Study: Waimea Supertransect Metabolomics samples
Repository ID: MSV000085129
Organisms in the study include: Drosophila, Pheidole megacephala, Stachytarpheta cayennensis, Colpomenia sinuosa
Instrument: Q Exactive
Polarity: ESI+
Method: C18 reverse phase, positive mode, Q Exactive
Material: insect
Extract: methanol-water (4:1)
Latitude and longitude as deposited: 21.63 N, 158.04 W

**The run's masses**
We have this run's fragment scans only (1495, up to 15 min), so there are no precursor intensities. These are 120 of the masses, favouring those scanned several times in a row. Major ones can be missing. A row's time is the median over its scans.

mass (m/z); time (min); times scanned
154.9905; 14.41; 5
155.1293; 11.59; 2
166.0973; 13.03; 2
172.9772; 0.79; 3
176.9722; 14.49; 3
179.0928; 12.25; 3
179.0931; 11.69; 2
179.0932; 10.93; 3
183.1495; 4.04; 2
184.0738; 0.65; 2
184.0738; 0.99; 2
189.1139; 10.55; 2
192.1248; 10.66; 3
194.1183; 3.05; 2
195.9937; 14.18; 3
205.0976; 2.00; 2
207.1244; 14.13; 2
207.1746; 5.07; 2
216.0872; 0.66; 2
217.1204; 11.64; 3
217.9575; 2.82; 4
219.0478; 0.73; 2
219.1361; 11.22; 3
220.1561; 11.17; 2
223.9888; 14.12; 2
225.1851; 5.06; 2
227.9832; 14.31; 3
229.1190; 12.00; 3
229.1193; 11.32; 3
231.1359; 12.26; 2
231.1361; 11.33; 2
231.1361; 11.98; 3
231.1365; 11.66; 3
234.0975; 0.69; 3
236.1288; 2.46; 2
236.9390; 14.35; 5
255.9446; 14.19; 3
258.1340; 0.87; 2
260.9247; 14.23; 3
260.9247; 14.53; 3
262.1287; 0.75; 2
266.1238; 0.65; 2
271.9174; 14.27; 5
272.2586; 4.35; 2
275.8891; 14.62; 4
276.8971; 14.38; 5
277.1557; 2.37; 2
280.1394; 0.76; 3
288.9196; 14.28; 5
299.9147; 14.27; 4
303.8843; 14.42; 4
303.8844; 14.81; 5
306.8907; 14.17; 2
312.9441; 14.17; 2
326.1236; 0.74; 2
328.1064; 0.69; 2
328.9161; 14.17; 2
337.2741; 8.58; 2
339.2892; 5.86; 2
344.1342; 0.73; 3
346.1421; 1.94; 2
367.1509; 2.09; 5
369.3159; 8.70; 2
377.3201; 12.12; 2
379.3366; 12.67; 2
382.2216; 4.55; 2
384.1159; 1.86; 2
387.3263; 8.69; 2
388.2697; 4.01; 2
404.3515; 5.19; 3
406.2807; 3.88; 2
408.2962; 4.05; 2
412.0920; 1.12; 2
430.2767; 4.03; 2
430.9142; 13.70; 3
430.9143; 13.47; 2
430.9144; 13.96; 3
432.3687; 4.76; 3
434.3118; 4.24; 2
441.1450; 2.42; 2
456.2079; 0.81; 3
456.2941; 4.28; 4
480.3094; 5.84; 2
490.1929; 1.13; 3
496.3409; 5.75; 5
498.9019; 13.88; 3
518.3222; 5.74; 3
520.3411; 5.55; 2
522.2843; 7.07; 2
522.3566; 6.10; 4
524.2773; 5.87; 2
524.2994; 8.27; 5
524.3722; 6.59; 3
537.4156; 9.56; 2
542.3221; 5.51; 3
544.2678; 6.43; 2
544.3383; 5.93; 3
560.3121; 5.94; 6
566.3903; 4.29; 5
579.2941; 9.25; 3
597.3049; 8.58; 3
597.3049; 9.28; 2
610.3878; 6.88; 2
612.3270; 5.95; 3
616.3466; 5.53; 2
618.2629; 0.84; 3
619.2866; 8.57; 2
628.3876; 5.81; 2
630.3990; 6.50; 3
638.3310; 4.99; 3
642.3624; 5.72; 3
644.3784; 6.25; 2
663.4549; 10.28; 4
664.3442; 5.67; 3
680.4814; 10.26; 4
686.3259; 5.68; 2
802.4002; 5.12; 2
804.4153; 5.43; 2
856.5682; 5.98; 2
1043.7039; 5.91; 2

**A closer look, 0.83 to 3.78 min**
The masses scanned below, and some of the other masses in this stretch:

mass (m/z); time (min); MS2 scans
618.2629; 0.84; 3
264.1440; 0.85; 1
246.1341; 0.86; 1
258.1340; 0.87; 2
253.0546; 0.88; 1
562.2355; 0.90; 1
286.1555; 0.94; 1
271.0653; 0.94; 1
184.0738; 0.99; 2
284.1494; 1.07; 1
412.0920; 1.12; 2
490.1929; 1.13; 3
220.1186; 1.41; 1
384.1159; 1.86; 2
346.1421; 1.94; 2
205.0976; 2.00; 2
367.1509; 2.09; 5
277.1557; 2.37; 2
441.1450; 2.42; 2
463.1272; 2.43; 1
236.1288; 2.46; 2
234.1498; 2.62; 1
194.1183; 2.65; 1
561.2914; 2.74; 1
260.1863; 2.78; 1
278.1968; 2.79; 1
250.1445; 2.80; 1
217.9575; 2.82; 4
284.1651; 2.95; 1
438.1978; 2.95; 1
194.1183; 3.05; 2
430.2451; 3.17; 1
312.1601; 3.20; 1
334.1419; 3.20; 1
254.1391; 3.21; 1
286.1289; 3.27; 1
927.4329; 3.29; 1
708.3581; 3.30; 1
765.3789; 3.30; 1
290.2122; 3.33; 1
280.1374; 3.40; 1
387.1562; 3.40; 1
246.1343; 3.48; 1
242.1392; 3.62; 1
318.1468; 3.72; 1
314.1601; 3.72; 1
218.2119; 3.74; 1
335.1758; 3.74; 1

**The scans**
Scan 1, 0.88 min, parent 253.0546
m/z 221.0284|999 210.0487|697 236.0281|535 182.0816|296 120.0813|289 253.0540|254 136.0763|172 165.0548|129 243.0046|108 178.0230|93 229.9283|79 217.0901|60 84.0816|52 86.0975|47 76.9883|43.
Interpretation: C7H10N4NaO5+; most likely C7H10N4O5 as [M+Na]+. No structure assigned. (p = 0.78).
Assigned peaks: 84.0816: C5H10N+; 165.0548: C7H7N3O2+•; 178.0230: C5H5N3NaO3+ loss of C2H5NO2; 210.0487: C6H9N3NaO4+ loss of HNCO; 221.0284: C6H6N4NaO4+ loss of CH4O; 236.0281: C7H7N3NaO5+ loss of NH3; 253.0540: C7H10N4NaO5+ precursor

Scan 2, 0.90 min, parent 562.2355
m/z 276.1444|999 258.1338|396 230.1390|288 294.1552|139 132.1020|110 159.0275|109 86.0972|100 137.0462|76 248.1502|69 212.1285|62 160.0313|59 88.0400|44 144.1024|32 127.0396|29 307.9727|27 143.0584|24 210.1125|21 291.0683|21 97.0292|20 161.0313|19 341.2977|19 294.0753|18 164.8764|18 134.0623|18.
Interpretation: Low-mass fragments fit 137.0462 C5H5N4O+, 86.0972 C5H12N+. No confident formula. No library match.

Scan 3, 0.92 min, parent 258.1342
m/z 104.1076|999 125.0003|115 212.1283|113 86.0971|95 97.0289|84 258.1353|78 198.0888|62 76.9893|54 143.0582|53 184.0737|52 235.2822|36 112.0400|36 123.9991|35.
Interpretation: Ion formula probably C12H20NO5+. A better scan would help confirm this. (p = 0.87).
Assigned peaks: 86.0971: C5H12N+; 97.0289: C5H5O2+; 104.1076: C5H14NO+; 212.1283: C11H18NO3+ loss of CH2O2; 258.1353: C12H20NO5+ precursor

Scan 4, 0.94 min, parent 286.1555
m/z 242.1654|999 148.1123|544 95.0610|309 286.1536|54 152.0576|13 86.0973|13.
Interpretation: C16H20N3O2+; most likely C16H19N3O2 as [M+H]+. No structure assigned. (p = 0.73).
Assigned peaks: 95.0610: C5H7N2+; 148.1123: C10H14N+; 242.1654: C15H20N3+ loss of CO2; 286.1536: C16H20N3O2+ precursor

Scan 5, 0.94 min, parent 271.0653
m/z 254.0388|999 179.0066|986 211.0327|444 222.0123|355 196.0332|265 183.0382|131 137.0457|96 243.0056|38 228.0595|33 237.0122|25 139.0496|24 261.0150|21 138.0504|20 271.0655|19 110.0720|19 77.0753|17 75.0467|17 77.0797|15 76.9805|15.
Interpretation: Ion formula probably C7H12N4NaO6+. Another ion of the same compound would help confirm this. (p = 0.82).
Assigned peaks: 179.0066: C5H4N2NaO4+ loss of C2H8N2O2; 183.0382: C5H8N2NaO4+ loss of C2H4N2O2; 196.0332: C5H7N3NaO4+ loss of C2H5NO2; 211.0327: C6H8N2NaO5+ loss of CH4N2O; 254.0388: C7H9N3NaO6+ loss of NH3; 271.0655: C7H12N4NaO6+ precursor

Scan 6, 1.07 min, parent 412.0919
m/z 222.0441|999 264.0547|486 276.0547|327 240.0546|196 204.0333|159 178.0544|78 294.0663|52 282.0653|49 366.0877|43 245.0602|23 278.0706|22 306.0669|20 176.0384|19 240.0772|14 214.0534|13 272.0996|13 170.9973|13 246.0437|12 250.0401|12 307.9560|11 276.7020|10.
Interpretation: Formula candidates: C14H22NO11S+, score 0.51. Under C14H22NO11S+: peaks explained: 366.0877 C13H20NO9S+, 294.0663 C10H16NO7S+, 282.0653 C9H16NO7S+, 276.0547 C10H14NO6S+, 264.0547 C9H14NO6S+, 240.0546 C7H14NO6S+, 222.0441 C7H12NO5S+, 204.0333 C7H10NO4S+, 178.0544 C6H12NO3S+. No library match.

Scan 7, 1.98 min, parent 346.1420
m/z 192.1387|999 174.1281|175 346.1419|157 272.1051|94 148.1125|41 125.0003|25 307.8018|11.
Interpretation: Low-mass fragments fit 174.1281 C12H16N+. Formula candidates: C15H25NO6P+, score 0.12. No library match.

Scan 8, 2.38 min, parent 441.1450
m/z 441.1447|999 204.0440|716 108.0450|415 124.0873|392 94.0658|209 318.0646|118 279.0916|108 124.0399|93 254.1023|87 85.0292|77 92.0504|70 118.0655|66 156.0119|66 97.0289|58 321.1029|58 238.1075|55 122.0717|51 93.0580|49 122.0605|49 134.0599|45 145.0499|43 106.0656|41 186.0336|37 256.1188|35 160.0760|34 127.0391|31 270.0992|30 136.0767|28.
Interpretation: [M+H]+ of C18H24N4O7S, probably Cc1cc(C)nc(NS(=O)(=O)c2ccc(NC3OC(CO)C(O)C(O)C3O)cc2)n1. (p = 0.72).
Assigned peaks: 85.0292: C4H5O2+; 92.0504: C6H6N+; 94.0658: C6H8N+; 97.0289: C5H5O2+; 106.0656: C7H8N+; 108.0450: C6H6NO+; 118.0655: C8H8N+; 122.0605: C7H8NO+; 122.0717: C6H8N3+; 124.0399: C6H6NO2+; 124.0873: C6H10N3+; 127.0391: C6H7O3+; 134.0599: C8H8NO+; 145.0499: C6H9O4+; 156.0119: C6H6NO2S+; 160.0760: C10H10NO+; 186.0336: C6H8N3O2S+; 254.1023: C10H14N4O4+•; 256.1188: C12H18NO5+; 270.0992: C12H16NO6+; 441.1447: C18H25N4O7S+ precursor
Ranked candidates for C18H24N4O7S [M+H]+: 72% Cc1cc(C)nc(NS(=O)(=O)c2ccc(NC3OC(CO)C(O)C(O)C3O)cc2)n1; 28% none of these

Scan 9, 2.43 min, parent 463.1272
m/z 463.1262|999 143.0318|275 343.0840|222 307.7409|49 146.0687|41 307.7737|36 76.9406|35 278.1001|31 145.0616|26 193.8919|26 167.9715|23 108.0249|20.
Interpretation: Comes out with scan 8, and together they fit one molecule, C18H24N4O7S, as [M+H]+ there and [M+Na]+ here. Tentatively Cc1cc(C)nc(NS(=O)(=O)c2ccc(NC3OC(CO)C(O)C(O)C3O)cc2)n1 (C18H24N4O7S, [M+Na]+). Another ion of the same compound would help confirm this. (p = 0.67).
Assigned peaks: 143.0318: C4H8NaO4+; 145.0616: C5H9N2O3+; 146.0687: C6H9N3Na+; 463.1262: C18H24N4NaO7S+ precursor

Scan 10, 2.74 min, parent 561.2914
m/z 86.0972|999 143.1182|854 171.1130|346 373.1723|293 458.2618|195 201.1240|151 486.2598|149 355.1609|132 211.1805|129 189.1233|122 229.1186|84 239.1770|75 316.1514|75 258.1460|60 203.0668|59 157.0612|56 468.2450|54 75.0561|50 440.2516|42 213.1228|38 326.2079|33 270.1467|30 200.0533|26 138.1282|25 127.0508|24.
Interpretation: Neutral losses: C2H5NO2 to 486.2598. Low-mass fragments fit 157.0612 C6H9N2O3+, 86.0972 C5H12N+, 75.0561 C2H7N2O+. No confident formula. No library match.

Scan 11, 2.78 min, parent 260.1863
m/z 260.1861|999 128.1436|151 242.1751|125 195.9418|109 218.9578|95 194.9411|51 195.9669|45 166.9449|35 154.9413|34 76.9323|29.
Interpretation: Ion formula probably C13H26NO4+.

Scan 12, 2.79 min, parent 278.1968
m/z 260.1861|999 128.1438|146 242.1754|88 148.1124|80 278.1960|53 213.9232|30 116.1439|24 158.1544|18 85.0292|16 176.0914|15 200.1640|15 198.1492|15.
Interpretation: C13H28NO5+; most likely C13H27NO5 as [M+H]+. No structure assigned. (p = 1.00).
Assigned peaks: 128.1438: C8H18N+; 148.1124: C10H14N+; 242.1754: C13H24NO3+ loss of 2 H2O; 260.1861: C13H26NO4+ loss of H2O; 278.1960: C13H28NO5+ precursor
Ranked candidates for C13H27NO5 [M+H]+: 8% CCCCCCCNCC1(O)OCC(O)C(O)C1O (in silico); 7% CCCCCCCNCC(=O)C(O)C(O)C(O)CO (in silico); 85% none of these

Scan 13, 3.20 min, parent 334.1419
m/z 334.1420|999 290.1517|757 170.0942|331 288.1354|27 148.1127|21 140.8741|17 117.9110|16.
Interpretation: Ion formula probably C19H21NNaO3+. (p = 0.75).
Assigned peaks: 170.0942: C10H13NNa+; 290.1517: C18H21NNaO+ loss of CO2; 334.1420: C19H21NNaO3+ precursor

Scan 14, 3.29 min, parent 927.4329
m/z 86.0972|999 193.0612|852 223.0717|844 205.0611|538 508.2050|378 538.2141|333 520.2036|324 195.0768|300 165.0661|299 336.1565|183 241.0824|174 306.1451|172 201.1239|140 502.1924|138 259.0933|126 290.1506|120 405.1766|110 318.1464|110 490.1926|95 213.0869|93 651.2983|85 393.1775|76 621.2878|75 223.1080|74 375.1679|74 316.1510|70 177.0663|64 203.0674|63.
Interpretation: Low-mass fragments fit 86.0972 C5H12N+. No confident formula. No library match.

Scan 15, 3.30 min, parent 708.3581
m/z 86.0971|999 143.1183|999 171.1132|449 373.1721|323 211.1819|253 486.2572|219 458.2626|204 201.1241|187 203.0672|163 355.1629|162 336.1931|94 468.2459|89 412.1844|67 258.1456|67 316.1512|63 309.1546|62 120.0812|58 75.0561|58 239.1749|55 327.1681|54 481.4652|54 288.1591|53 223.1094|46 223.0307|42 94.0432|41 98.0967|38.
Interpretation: Low-mass fragments fit 120.0812 C8H10N+, 86.0971 C5H12N+, 75.0561 C2H7N2O+. No confident formula. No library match.

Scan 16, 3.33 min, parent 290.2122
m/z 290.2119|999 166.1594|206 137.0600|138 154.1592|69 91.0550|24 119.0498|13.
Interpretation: C18H28NO2+; most likely C18H27NO2 as [M+H]+. No structure assigned. (p = 0.89).
Assigned peaks: 91.0550: C7H7+; 119.0498: C8H7O+; 137.0600: C8H9O2+; 154.1592: C10H20N+; 166.1594: C11H20N+; 290.2119: C18H28NO2+ precursor

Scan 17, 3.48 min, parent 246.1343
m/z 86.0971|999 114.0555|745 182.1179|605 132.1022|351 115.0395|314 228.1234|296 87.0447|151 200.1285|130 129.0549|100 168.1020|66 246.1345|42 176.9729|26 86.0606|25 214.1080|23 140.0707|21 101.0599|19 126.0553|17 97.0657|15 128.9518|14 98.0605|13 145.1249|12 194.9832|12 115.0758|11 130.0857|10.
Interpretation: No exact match. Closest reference: 2-(3-carboxypropanoylamino)-3-methylpentanoic acid, CCC(C)C(N=C(O)CCC(=O)O)C(=O)O ([M+H]+ 232.1179), shifted by +14.0157 (+CH2). Formula C11H19NO5, [M+H]+. Probably one more CH2 (methylated form or homolog); the site is not known. The link is tentative.
Assigned peaks: 86.0971: C5H12N+; 87.0447: C4H7O2+; 97.0657: C6H9O+; 114.0555: C5H8NO2+; 115.0395: C5H7O3+; 115.0758: C6H11O2+; 132.1022: C6H14NO2+; 168.1020: C9H14NO2+ loss of C2H6O3; 182.1179: C10H16NO2+ loss of CH2O2 + H2O; 200.1285: C10H18NO3+ loss of CH2O2; 214.1080: C10H16NO4+ loss of CH4O; 228.1234: C11H18NO4+ loss of H2O; 246.1345: C11H20NO5+ precursor

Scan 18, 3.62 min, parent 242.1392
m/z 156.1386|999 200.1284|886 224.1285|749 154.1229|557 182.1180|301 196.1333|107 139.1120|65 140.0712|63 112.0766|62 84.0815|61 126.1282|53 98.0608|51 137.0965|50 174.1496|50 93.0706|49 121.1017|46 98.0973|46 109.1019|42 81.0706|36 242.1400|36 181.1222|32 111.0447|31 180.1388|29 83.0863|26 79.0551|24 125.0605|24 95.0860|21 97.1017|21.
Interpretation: Composition C12H20NO4+; not identified further. (p = 0.99).
Assigned peaks: 84.0815: C5H10N+; 93.0706: C7H9+; 98.0608: C5H8NO+; 98.0973: C6H12N+; 109.1019: C8H13+; 112.0766: C6H10NO+; 121.1017: C9H13+; 126.1282: C8H16N+; 137.0965: C9H13O+; 139.1120: C9H15O+; 140.0712: C7H10NO2+; 154.1229: C9H16NO+ loss of C3H4O3; 156.1386: C9H18NO+ loss of C3H2O3; 182.1180: C10H16NO2+ loss of C2H4O2; 196.1333: C11H18NO2+ loss of CH2O2; 200.1284: C10H18NO3+ loss of C2H2O; 224.1285: C12H18NO3+ loss of H2O; 242.1400: C12H20NO4+ precursor

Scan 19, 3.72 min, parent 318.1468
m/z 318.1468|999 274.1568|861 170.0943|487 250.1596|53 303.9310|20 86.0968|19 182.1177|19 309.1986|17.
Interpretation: Ion formula probably C19H21NNaO2+. (p = 0.62).
Assigned peaks: 170.0943: C10H13NNa+; 250.1596: C18H20N+ loss of CHNaO2; 274.1568: C18H21NNa+ loss of CO2; 318.1468: C19H21NNaO2+ precursor
Ranked candidates for C19H21NO2 [M+Na]+: 15% CCCN1CCc2cccc3c2C1Cc1ccc(O)c(O)c1-3; 85% none of these

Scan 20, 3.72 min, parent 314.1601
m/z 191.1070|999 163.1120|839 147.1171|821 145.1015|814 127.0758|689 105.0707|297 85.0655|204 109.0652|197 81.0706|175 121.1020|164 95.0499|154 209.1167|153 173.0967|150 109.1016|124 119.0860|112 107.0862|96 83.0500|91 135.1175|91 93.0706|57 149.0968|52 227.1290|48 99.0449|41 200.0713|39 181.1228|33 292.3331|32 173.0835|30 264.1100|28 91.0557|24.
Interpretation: Ion formula probably C15H24NO6+. Another ion of the same compound would help confirm this. (p = 0.73).
Assigned peaks: 81.0706: C6H9+; 83.0500: C5H7O+; 85.0655: C5H9O+; 93.0706: C7H9+; 95.0499: C6H7O+; 99.0449: C5H7O2+; 105.0707: C8H9+; 107.0862: C8H11+; 109.0652: C7H9O+; 109.1016: C8H13+; 119.0860: C9H11+; 121.1020: C9H13+; 127.0758: C7H11O2+; 135.1175: C10H15+; 145.1015: C11H13+; 147.1171: C11H15+; 149.0968: C10H13O+; 163.1120: C11H15O+; 173.0967: C12H13O+; 191.1070: C12H15O2+; 227.1290: C12H19O4+ loss of C3H5NO2

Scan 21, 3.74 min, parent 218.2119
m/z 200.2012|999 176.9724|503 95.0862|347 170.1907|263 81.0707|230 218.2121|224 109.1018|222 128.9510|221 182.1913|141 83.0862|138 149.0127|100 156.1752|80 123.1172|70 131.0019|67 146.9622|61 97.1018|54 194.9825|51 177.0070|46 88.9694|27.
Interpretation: Composition C12H28NO2+; not identified further. (p = 0.97).
Assigned peaks: 81.0707: C6H9+; 83.0862: C6H11+; 95.0862: C7H11+; 97.1018: C7H13+; 109.1018: C8H13+; 123.1172: C9H15+; 156.1752: C10H22N+ loss of C2H6O2; 170.1907: C11H24N+ loss of CH4O2; 182.1913: C12H24N+ loss of 2 H2O; 200.2012: C12H26NO+ loss of H2O; 218.2121: C12H28NO2+ precursor

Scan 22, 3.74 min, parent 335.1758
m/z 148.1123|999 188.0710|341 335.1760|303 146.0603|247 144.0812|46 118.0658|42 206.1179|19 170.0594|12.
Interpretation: Composition C21H23N2O2+; not identified further. (p = 0.99).
Assigned peaks: 118.0658: C8H8N+; 144.0812: C10H10N+; 146.0603: C9H8NO+; 148.1123: C10H14N+; 188.0710: C11H10NO2+; 335.1760: C21H23N2O2+ precursor

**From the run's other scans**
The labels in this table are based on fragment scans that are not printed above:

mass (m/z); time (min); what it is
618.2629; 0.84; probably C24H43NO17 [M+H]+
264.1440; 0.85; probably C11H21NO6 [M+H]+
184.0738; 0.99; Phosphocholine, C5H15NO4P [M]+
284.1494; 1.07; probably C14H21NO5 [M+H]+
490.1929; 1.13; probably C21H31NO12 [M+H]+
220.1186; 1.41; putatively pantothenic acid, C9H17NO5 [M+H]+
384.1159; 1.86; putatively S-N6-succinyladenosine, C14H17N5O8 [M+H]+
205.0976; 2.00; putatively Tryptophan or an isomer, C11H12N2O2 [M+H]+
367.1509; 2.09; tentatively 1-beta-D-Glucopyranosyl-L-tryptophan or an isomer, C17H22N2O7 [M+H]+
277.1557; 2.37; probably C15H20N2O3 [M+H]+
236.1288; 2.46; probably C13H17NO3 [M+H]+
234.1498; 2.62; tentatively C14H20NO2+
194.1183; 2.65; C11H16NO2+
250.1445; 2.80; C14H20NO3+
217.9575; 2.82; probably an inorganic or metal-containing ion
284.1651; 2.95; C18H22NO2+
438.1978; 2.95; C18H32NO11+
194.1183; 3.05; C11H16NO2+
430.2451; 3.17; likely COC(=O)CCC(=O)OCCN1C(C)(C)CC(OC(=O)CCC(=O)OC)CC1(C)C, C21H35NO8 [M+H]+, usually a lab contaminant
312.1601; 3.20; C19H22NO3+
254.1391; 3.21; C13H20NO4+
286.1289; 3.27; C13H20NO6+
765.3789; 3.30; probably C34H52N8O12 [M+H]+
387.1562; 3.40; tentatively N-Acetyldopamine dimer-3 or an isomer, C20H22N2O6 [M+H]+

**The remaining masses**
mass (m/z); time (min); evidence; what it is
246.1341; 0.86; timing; probably [M+H-H2O]+ of the molecule that gives 264.1440 (C11H21NO6)
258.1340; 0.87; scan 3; tentatively C12H20NO5+
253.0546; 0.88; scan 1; probably C7H10N4O5 [M+Na]+
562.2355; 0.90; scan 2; unlabelled
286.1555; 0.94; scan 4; probably C16H19N3O2 [M+H]+
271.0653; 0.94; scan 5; tentatively C7H12N4NaO6+
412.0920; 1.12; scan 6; unlabelled
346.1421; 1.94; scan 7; unlabelled
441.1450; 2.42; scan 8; likely Cc1cc(C)nc(NS(=O)(=O)c2ccc(NC3OC(CO)C(O)C(O)C3O)cc2)n1, C18H24N4O7S [M+H]+
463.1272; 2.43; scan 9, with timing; probably [M+Na]+ of the molecule that gives 441.1450 (C18H24N4O7S)
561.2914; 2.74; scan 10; unlabelled
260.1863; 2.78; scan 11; tentatively C13H26NO4+
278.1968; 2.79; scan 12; probably C13H27NO5 [M+H]+
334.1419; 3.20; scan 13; tentatively C19H21NNaO3+
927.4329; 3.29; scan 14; unlabelled
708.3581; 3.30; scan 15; unlabelled
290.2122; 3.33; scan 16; probably C18H27NO2 [M+H]+
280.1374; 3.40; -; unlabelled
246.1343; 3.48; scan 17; probably C11H19NO5 [M+H]+
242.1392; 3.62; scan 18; C12H20NO4+
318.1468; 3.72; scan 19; tentatively C19H21NNaO2+
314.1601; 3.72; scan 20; tentatively C15H24NO6+
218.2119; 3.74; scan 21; C12H28NO2+
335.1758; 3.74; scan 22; C21H23N2O2+

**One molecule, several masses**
- At 0.85 min, 2 masses probably come from one molecule, C11H21NO6: 264.1440 [M+H]+ and 246.1341 [M+H-H2O]+.
- At 2.42 min, 2 masses probably come from one molecule, likely Cc1cc(C)nc(NS(=O)(=O)c2ccc(NC3OC(CO)C(O)C(O)C3O)cc2)n1 (C18H24N4O7S): 441.1450 [M+H]+ and 463.1272 [M+Na]+.